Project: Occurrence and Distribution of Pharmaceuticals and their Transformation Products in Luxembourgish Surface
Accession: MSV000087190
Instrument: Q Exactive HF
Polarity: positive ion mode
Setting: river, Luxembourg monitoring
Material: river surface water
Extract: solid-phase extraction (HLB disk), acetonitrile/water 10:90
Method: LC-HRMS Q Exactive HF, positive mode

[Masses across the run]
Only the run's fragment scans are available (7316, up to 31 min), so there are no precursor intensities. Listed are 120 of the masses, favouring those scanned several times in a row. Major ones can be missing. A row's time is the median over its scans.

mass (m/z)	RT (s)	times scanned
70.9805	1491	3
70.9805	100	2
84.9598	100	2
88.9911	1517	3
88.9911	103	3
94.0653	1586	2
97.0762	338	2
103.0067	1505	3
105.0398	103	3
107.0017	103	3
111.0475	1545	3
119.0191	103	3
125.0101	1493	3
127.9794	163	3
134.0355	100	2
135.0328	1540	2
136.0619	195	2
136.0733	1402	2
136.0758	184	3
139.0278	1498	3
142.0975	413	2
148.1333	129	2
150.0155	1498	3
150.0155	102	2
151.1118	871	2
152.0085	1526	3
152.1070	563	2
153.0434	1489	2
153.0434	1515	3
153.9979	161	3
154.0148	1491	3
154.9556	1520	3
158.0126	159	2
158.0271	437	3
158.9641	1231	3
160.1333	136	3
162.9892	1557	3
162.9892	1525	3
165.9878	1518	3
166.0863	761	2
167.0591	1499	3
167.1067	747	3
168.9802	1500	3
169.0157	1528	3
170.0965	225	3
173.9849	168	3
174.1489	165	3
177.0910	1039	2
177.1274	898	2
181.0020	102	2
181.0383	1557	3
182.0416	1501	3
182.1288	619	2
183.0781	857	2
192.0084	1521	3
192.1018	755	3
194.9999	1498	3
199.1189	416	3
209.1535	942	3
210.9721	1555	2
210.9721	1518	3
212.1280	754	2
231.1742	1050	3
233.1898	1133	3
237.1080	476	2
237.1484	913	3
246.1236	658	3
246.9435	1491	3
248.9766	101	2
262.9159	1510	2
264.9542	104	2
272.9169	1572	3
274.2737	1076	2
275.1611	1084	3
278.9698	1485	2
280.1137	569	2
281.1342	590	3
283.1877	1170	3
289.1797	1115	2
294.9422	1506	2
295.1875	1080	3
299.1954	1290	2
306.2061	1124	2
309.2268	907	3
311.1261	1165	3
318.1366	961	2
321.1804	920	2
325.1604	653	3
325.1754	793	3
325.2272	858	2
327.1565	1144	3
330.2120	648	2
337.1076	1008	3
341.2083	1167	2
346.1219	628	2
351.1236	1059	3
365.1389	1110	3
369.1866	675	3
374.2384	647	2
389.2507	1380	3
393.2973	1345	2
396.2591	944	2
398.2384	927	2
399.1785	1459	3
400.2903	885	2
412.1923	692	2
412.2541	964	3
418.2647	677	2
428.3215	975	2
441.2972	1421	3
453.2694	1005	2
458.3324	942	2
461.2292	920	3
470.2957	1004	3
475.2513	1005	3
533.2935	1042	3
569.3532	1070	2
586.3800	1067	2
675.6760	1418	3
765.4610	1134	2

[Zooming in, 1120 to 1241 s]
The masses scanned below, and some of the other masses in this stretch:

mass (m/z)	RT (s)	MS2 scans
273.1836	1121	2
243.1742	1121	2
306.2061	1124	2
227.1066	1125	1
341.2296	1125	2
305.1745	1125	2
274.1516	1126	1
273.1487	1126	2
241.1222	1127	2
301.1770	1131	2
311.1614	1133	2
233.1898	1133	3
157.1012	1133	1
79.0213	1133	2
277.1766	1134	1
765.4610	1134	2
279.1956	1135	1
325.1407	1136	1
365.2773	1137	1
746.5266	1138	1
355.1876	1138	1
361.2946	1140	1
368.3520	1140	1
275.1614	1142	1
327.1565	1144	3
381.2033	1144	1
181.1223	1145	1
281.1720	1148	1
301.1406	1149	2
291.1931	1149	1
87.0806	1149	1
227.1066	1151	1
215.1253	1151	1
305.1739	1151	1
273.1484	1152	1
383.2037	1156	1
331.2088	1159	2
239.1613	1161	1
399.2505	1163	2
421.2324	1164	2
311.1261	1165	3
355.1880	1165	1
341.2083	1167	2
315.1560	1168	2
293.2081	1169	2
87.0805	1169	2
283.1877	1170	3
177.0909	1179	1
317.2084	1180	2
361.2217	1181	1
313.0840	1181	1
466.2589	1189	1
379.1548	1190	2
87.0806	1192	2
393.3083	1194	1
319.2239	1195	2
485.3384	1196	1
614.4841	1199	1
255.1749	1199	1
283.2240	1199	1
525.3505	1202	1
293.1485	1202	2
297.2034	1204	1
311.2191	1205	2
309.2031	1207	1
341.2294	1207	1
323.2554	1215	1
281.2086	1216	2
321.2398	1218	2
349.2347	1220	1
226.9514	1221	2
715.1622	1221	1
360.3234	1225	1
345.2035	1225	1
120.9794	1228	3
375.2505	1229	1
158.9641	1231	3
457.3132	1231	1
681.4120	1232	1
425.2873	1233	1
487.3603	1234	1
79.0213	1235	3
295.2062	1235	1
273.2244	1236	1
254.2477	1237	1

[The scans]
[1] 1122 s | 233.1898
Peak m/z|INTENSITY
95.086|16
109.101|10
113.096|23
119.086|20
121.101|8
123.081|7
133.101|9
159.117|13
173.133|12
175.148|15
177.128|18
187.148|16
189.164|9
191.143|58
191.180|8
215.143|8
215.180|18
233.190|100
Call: Composition C16H25O+; not identified further.
Annotated peaks:
  233.190 precursor
  215.180 C16H23+ (H2O lost)
  191.180 C14H23+ (C2H2O lost)
  191.143 C13H19O+ (C3H6 lost)
  189.164 C14H21+ (C2H4O lost)
  187.148 C14H19+ (C2H6O lost)
  177.128 C12H17O+ (C4H8 lost)
  175.148 C13H19+ (C3H6O lost)
  173.133 C13H17+ (C3H8O lost)
  159.117 C12H15+ (C4H10O lost)
  133.101 C10H13+
  123.081 C8H11O+
  121.101 C9H13+
  119.086 C9H11+
  113.096 C7H13O+
  109.101 C8H13+
  95.086 C7H11+

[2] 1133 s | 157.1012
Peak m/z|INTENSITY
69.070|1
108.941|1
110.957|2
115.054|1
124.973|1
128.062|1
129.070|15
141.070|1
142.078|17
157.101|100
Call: Composition C12H13+; not identified further.
Annotated peaks:
  157.101 precursor
  142.078 C11H10+•
  141.070 C11H9+ (CH4 lost)
  129.070 C10H9+ (C2H4 lost)
  115.054 C9H7+ (C3H6 lost)

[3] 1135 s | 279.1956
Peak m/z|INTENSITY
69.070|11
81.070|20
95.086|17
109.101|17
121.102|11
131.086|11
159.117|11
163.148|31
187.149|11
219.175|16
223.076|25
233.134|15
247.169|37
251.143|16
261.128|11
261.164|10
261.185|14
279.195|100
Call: Composition C17H27O3+; not identified further.
Annotated peaks:
  279.195 precursor
  261.185 C17H25O2+ (H2O lost)
  247.169 C16H23O2+ (CH4O lost)
  219.175 C15H23O+ (C2H4O2 lost)
  187.149 C14H19+ (C3H8O3 lost)
  163.148 C12H19+
  159.117 C12H15+
  131.086 C10H11+
  121.102 C9H13+
  109.101 C8H13+
  95.086 C7H11+
  81.070 C6H9+
  69.070 C5H9+

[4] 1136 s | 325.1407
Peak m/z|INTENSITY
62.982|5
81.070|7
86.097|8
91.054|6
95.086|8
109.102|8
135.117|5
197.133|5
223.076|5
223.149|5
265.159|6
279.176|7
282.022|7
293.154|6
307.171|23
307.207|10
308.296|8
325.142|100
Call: Small ions: 135.117 C10H15+, 109.102 C8H13+, 95.086 C7H11+, 91.054 C7H7+, 86.097 C5H12N+, 81.070 C6H9+. Possible markers: 91.054 (benzyl or tropylium), 86.097 (leucine or isoleucine immonium). No confident formula. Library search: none.

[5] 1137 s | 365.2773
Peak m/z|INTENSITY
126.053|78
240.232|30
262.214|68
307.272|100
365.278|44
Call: [M+Na]+ of C19H38N2O3: Lauramidopropyl betaine, CCCCCCCCCCCC(=O)NCCC[N+](C)(C)CC(=O)[O-], or an isomer much like it.
Annotated peaks:
  365.278 precursor
  307.272 C17H36N2NaO+ (C2H2O2 lost)
  262.214 C15H29NNaO+
  240.232 C15H30NO+
  126.053 C4H9NNaO2+

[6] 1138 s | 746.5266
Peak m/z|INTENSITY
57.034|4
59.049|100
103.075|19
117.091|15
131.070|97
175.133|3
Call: Likely formula C36H72O14 ([M+NH4]+, ion C36H76NO14+). Class: Organooxygen compounds.
Annotated peaks:
  131.070 C6H11O3+
  117.091 C6H13O2+
  103.075 C5H11O2+
  59.049 C3H7O+
Candidates for C36H72O14 [M+NH4]+, with the chance of each:
  CC(O)COC(C)COC(C)COC(C)COC(C)COC(C)COC(C)COC(C)COC(C)COC(C)COC(C)COCCC(=O)O: 0.16
  other: 0.84

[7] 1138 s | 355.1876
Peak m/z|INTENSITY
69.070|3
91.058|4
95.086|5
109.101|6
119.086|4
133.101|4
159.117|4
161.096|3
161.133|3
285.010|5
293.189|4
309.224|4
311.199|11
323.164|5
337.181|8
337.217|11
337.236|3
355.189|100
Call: Likely formula C20H28O4 ([M+Na]+, ion C20H28NaO4+).
Annotated peaks:
  355.189 precursor
  311.199 C19H28NaO2+ (CO2 lost)
  293.189 C19H26NaO+ (CH2O3 lost)
  161.133 C12H17+
  161.096 C11H13O+
  159.117 C12H15+
  133.101 C10H13+
  119.086 C9H11+
  109.101 C8H13+
  95.086 C7H11+
  69.070 C5H9+

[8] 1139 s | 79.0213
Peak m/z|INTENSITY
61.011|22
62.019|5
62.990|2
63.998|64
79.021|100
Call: [M+H]+ of C2H6OS: Dimethyl sulfoxide, C[S+](C)[O-].
Annotated peaks:
  79.021 precursor
  61.011 C2H5S+ (H2O lost)
Candidates for C2H6OS [M+H]+, with the chance of each:
  Dimethyl sulfoxide, C[S+](C)[O-]: 0.90
  other: 0.10

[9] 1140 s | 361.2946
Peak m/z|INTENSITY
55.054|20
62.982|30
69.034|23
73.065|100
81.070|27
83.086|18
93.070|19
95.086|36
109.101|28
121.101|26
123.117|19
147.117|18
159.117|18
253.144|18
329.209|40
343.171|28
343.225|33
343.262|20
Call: Ion formula probably C20H41O5+. Another ion of the same compound would help confirm this.
Annotated peaks:
  159.117 C12H15+
  147.117 C11H15+
  123.117 C9H15+
  121.101 C9H13+
  109.101 C8H13+
  95.086 C7H11+
  93.070 C7H9+
  83.086 C6H11+
  81.070 C6H9+
  73.065 C4H9O+
  69.034 C4H5O+
  55.054 C4H7+

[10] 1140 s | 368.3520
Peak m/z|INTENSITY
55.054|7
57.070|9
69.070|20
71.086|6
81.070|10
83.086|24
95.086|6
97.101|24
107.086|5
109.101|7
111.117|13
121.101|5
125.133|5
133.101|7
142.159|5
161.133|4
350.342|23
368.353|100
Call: Composition C23H46NO2+; not identified further. Class: Fatty Acyls.
Annotated peaks:
  368.353 precursor
  350.342 C23H44NO+ (H2O lost)
  161.133 C12H17+
  142.159 C9H20N+
  133.101 C10H13+
  125.133 C9H17+
  121.101 C9H13+
  111.117 C8H15+
  109.101 C8H13+
  107.086 C8H11+
  97.101 C7H13+
  95.086 C7H11+
  83.086 C6H11+
  81.070 C6H9+
  71.086 C5H11+
  69.070 C5H9+
  57.070 C4H9+
  55.054 C4H7+

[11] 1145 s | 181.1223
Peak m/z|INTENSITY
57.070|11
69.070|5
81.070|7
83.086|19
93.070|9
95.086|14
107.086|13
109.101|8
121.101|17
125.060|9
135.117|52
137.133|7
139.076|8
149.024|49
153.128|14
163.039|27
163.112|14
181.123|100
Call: Composition C11H17O2+; not identified further.
Annotated peaks:
  181.123 precursor
  163.112 C11H15O+ (H2O lost)
  153.128 C10H17O+ (CO lost)
  139.076 C8H11O2+ (C3H6 lost)
  137.133 C10H17+ (CO2 lost)
  135.117 C10H15+ (CH2O2 lost)
  125.060 C7H9O2+ (C4H8 lost)
  121.101 C9H13+ (C2H4O2 lost)
  109.101 C8H13+ (C3H4O2 lost)
  107.086 C8H11+ (C3H6O2 lost)
  95.086 C7H11+ (C4H6O2 lost)
  93.070 C7H9+ (C4H8O2 lost)
  83.086 C6H11+ (C5H6O2 lost)
  81.070 C6H9+
  69.070 C5H9+
  57.070 C4H9+

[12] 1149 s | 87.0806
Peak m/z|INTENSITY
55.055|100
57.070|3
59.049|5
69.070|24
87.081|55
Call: Likely formula C5H10O ([M+H]+, ion C5H11O+).
Annotated peaks:
  87.081 precursor
  69.070 C5H9+ (H2O lost)
  59.049 C3H7O+ (C2H4 lost)
  55.055 C4H7+ (CH4O lost)
Candidates for C5H10O [M+H]+, with the chance of each:
  Pentanal, CCCCC=O: 0.06
  2-Pentanone, CCCC(C)=O: 0.05
  Isovaleraldehyde, CC(C)CC=O: 0.05
  other: 0.84

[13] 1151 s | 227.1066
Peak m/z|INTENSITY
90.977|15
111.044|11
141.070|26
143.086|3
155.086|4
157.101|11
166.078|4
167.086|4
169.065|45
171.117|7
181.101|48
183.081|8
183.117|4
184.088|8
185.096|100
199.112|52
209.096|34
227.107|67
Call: Composition C15H15O2+; not identified further.
Annotated peaks:
  227.107 precursor
  209.096 C15H13O+ (H2O lost)
  199.112 C14H15O+ (CO lost)
  185.096 C13H13O+ (C2H2O lost)
  183.081 C13H11O+ (C2H4O lost)
  181.101 C14H13+ (CH2O2 lost)
  171.117 C13H15+ (C2O2 lost)
  169.065 C12H9O+ (C3H6O lost)
  167.086 C13H11+ (C2H4O2 lost)
  157.101 C12H13+ (C3H2O2 lost)
  155.086 C12H11+ (C3H4O2 lost)
  141.070 C11H9+ (C4H6O2 lost)
  111.044 C6H7O2+

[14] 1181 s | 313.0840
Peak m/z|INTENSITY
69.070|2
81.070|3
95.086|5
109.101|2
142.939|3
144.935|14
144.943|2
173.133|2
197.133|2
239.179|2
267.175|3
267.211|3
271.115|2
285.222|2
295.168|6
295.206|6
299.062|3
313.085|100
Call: Small ions: 173.133 C13H17+, 109.101 C8H13+, 95.086 C7H11+, 81.070 C6H9+, 69.070 C5H9+. No confident formula. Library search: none.

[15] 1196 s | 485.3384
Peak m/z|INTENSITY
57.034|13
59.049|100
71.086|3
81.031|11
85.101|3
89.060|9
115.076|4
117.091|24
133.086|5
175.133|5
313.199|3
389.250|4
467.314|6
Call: Small ions: 133.086 C6H13O3+, 117.091 C6H13O2+, 89.060 C4H9O2+, 59.049 C3H7O+, 57.034 C3H5O+. Tentative formulas, best first: C29H45N2O4+ 0.10. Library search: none.

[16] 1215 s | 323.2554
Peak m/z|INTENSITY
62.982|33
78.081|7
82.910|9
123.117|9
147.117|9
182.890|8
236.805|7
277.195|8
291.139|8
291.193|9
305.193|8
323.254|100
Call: Small ions: 123.117 C9H15+. No confident formula. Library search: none.

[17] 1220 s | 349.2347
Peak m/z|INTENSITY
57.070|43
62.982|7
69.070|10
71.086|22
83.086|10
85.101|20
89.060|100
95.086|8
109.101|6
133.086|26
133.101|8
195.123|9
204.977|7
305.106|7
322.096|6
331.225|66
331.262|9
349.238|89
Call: Likely formula C19H34O4 ([M+Na]+, ion C19H34NaO4+).
Annotated peaks:
  349.238 precursor
  331.225 C19H32NaO3+ (H2O lost)
  133.101 C10H13+
  109.101 C8H13+
  95.086 C7H11+
  85.101 C6H13+
  83.086 C6H11+
  71.086 C5H11+
  69.070 C5H9+
  57.070 C4H9+

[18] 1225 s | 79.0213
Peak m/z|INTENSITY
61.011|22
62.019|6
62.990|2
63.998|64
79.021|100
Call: [M+H]+ of C2H6OS: Dimethyl sulfoxide, C[S+](C)[O-].
Annotated peaks:
  79.021 precursor
  61.011 C2H5S+ (H2O lost)
Candidates for C2H6OS [M+H]+, with the chance of each:
  Dimethyl sulfoxide, C[S+](C)[O-]: 0.90
  other: 0.10

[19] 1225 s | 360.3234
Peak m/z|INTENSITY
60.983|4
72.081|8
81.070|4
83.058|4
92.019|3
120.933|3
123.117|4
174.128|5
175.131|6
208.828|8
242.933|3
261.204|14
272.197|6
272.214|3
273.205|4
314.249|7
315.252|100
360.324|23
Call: Composition C22H43NNaO+; not identified further. Another ion of the same compound would help confirm this.

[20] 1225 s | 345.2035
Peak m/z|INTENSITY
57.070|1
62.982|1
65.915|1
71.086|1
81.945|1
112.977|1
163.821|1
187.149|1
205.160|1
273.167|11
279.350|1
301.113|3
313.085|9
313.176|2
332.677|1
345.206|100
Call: Ion formula probably C19H30NaO4+. Another ion of the same compound would help confirm this.

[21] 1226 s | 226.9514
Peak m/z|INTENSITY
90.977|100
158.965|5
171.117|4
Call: Likely salt cluster ion.

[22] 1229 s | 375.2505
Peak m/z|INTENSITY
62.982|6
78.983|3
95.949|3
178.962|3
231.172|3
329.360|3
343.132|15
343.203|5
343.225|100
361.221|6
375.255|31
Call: Ion formula probably C21H36NaO4+.
Annotated peaks:
  375.255 precursor
  343.225 C20H32NaO3+ (CH4O lost)

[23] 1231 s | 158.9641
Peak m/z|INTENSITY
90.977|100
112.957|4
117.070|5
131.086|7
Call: Likely salt cluster ion.

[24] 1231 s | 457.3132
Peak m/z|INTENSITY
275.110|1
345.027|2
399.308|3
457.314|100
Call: Ion formula probably C23H46NaO7+.
Annotated peaks:
  457.314 precursor
  399.308 C21H44NaO5+ (C2H2O2 lost)
  275.110 C10H20NaO7+
Candidates for C23H46O7 [M+Na]+, with the chance of each:
  CCCCCCCCCCCCCOCCOCCOCCOCCOCC(=O)O: 0.28
  other: 0.72

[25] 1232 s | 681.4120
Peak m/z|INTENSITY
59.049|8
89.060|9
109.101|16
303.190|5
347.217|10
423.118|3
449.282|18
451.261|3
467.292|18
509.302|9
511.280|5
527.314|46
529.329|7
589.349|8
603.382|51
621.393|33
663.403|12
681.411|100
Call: Tentatively Fucoxanthin, CC(=O)OC1CC(C)(C)C(=C=CC(C)=CC=CC(C)=CC=CC=C(C)C=CC=C(C)C(=O)CC23OC2(C)CC(O)CC3(C)C)C(C)(O)C1 (C42H58O6, [M+Na]+). Class: Prenol lipids.
Annotated peaks:
  681.411 precursor
  663.403 C42H56NaO5+ (H2O lost)
  621.393 C40H54NaO4+ (C2H4O2 lost)
  589.349 C35H50NaO6+ (C7H8 lost)
  529.329 C33H46NaO4+
  527.314 C33H44NaO4+
  509.302 C33H42NaO3+
  467.292 C31H40NaO2+
  451.261 C30H36NaO2+
  449.282 C31H38NaO+
  109.101 C8H13+
  59.049 C3H7O+
Candidates for C42H58O6 [M+Na]+, with the chance of each:
  Fucoxanthin, CC(=O)OC1CC(C)(C)C(=C=CC(C)=CC=CC(C)=CC=CC=C(C)C=CC=C(C)C(=O)CC23OC2(C)CC(O)CC3(C)C)C(C)(O)C1: 0.56
  other: 0.44

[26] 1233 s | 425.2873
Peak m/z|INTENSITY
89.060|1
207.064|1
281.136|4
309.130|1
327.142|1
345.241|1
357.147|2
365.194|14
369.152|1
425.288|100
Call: Composition C22H42NaO6+; not identified further. Another ion of the same compound would help confirm this.

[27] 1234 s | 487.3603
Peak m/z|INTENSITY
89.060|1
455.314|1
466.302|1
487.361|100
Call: Composition C25H52NaO7+; not identified further. Another ion of the same compound would help confirm this.

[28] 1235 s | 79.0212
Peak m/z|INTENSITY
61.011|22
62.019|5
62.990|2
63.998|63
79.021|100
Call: [M+H]+ of C2H6OS: Dimethyl sulfoxide, C[S+](C)[O-].
Annotated peaks:
  79.021 precursor
  61.011 C2H5S+ (H2O lost)
Candidates for C2H6OS [M+H]+, with the chance of each:
  Dimethyl sulfoxide, C[S+](C)[O-]: 0.90
  other: 0.10

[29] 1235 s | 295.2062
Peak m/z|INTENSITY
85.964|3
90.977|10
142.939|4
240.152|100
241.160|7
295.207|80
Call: Likely formula C16H32OS ([M+Na]+, ion C16H32NaOS+). Another ion of the same compound would help confirm this.
Annotated peaks:
  295.207 precursor
  241.160 C12H26NaOS+ (C4H6 lost)

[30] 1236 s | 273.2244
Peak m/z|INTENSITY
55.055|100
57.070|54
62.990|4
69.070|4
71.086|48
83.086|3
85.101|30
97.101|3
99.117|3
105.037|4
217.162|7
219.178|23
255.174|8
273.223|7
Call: Appears at about the same time as scan 29, and the two masses fit one molecule, C16H32OS, as [M+Na]+ there and [M+H]+ here. So this ion is probably C16H33OS+.
Annotated peaks:
  273.223 precursor
  219.178 C12H27OS+ (C4H6 lost)
  217.162 C12H25OS+ (C4H8 lost)
  85.101 C6H13+
  71.086 C5H11+
  69.070 C5H9+
  57.070 C4H9+
  55.055 C4H7+

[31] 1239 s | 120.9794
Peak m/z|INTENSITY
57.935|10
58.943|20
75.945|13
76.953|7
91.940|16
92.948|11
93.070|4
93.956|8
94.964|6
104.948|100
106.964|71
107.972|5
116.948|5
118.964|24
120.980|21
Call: Likely inorganic or metal-containing ion.

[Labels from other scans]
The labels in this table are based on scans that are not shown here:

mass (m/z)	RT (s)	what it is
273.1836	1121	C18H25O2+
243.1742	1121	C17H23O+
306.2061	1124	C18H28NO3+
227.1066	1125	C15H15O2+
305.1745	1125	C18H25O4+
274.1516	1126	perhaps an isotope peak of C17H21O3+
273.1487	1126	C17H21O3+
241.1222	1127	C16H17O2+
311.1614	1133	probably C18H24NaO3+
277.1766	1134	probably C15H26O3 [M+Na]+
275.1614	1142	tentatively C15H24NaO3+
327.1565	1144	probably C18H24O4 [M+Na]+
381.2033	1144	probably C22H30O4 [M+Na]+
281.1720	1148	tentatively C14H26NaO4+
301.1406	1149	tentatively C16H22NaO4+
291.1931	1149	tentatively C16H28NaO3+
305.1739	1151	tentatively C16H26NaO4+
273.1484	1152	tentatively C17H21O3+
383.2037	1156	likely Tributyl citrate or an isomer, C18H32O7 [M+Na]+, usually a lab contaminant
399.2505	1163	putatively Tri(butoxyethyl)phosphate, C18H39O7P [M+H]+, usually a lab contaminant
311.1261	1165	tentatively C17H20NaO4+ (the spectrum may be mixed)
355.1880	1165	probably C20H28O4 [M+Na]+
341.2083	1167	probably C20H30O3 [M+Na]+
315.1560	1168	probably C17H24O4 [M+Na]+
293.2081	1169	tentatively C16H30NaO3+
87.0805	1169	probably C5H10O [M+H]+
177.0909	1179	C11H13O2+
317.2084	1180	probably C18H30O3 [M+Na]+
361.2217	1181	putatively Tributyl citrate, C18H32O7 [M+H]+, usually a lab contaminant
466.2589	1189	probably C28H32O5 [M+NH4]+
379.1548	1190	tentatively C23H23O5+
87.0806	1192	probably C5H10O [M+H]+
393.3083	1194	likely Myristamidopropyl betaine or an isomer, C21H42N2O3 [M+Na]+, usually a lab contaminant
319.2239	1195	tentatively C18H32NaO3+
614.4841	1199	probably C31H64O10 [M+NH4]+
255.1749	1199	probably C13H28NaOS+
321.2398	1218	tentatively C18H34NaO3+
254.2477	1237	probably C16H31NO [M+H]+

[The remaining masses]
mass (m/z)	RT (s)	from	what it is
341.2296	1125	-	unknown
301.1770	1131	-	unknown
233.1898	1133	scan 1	C16H25O+
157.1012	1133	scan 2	C12H13+
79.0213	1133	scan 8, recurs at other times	Dimethyl sulfoxide, C2H6OS [M+H]+, usually a lab contaminant (perhaps background, or a peak's tail)
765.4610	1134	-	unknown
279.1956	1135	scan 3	C17H27O3+
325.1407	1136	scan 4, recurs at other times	unknown (perhaps background, or a peak's tail)
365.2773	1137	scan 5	Lauramidopropyl betaine or an isomer, C19H38N2O3 [M+Na]+, usually a lab contaminant
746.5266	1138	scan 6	probably C36H72O14 [M+NH4]+
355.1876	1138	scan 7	probably C20H28O4 [M+Na]+
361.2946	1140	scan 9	tentatively C20H41O5+
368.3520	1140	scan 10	C23H46NO2+
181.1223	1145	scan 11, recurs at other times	C11H17O2+ (perhaps background, or a peak's tail)
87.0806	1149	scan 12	probably C5H10O [M+H]+
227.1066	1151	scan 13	C15H15O2+
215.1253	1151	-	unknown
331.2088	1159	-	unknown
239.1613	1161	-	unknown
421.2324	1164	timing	probably [M+Na]+ of the molecule that gives 399.2505 (putatively Tri(butoxyethyl)phosphate), usually a lab contaminant
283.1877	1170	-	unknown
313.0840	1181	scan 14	unknown
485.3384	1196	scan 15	unknown
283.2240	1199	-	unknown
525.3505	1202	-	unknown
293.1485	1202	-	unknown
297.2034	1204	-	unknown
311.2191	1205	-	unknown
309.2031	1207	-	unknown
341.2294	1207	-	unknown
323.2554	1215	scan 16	unknown
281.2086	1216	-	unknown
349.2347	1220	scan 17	probably C19H34O4 [M+Na]+
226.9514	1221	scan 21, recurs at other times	probably a salt cluster ion (perhaps background, or a peak's tail)
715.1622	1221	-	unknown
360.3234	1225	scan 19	probably C22H43NNaO+
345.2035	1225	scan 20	tentatively C19H30NaO4+
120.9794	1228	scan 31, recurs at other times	probably an inorganic or metal-containing ion (perhaps background, or a peak's tail)
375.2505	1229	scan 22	tentatively C21H36NaO4+
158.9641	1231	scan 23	probably a salt cluster ion
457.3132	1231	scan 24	tentatively C23H46NaO7+
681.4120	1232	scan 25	tentatively Fucoxanthin, C42H58O6 [M+Na]+
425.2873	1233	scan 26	probably C22H42NaO6+
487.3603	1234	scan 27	probably C25H52NaO7+
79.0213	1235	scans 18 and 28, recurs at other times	Dimethyl sulfoxide, C2H6OS [M+H]+, usually a lab contaminant (perhaps background, or a peak's tail)
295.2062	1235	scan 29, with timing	probably [M+Na]+ of the molecule that gives 273.2244 (C16H32OS)
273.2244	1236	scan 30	probably C16H32OS [M+H]+

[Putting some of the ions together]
- At 1163 s, 2 masses probably come from one molecule, putatively Tri(butoxyethyl)phosphate (C18H39O7P), usually a lab contaminant: 399.2505 [M+H]+ and 421.2324 [M+Na]+.
- At 1236 s, 2 masses probably come from one molecule, C16H32OS: 273.2244 [M+H]+ and 295.2062 [M+Na]+.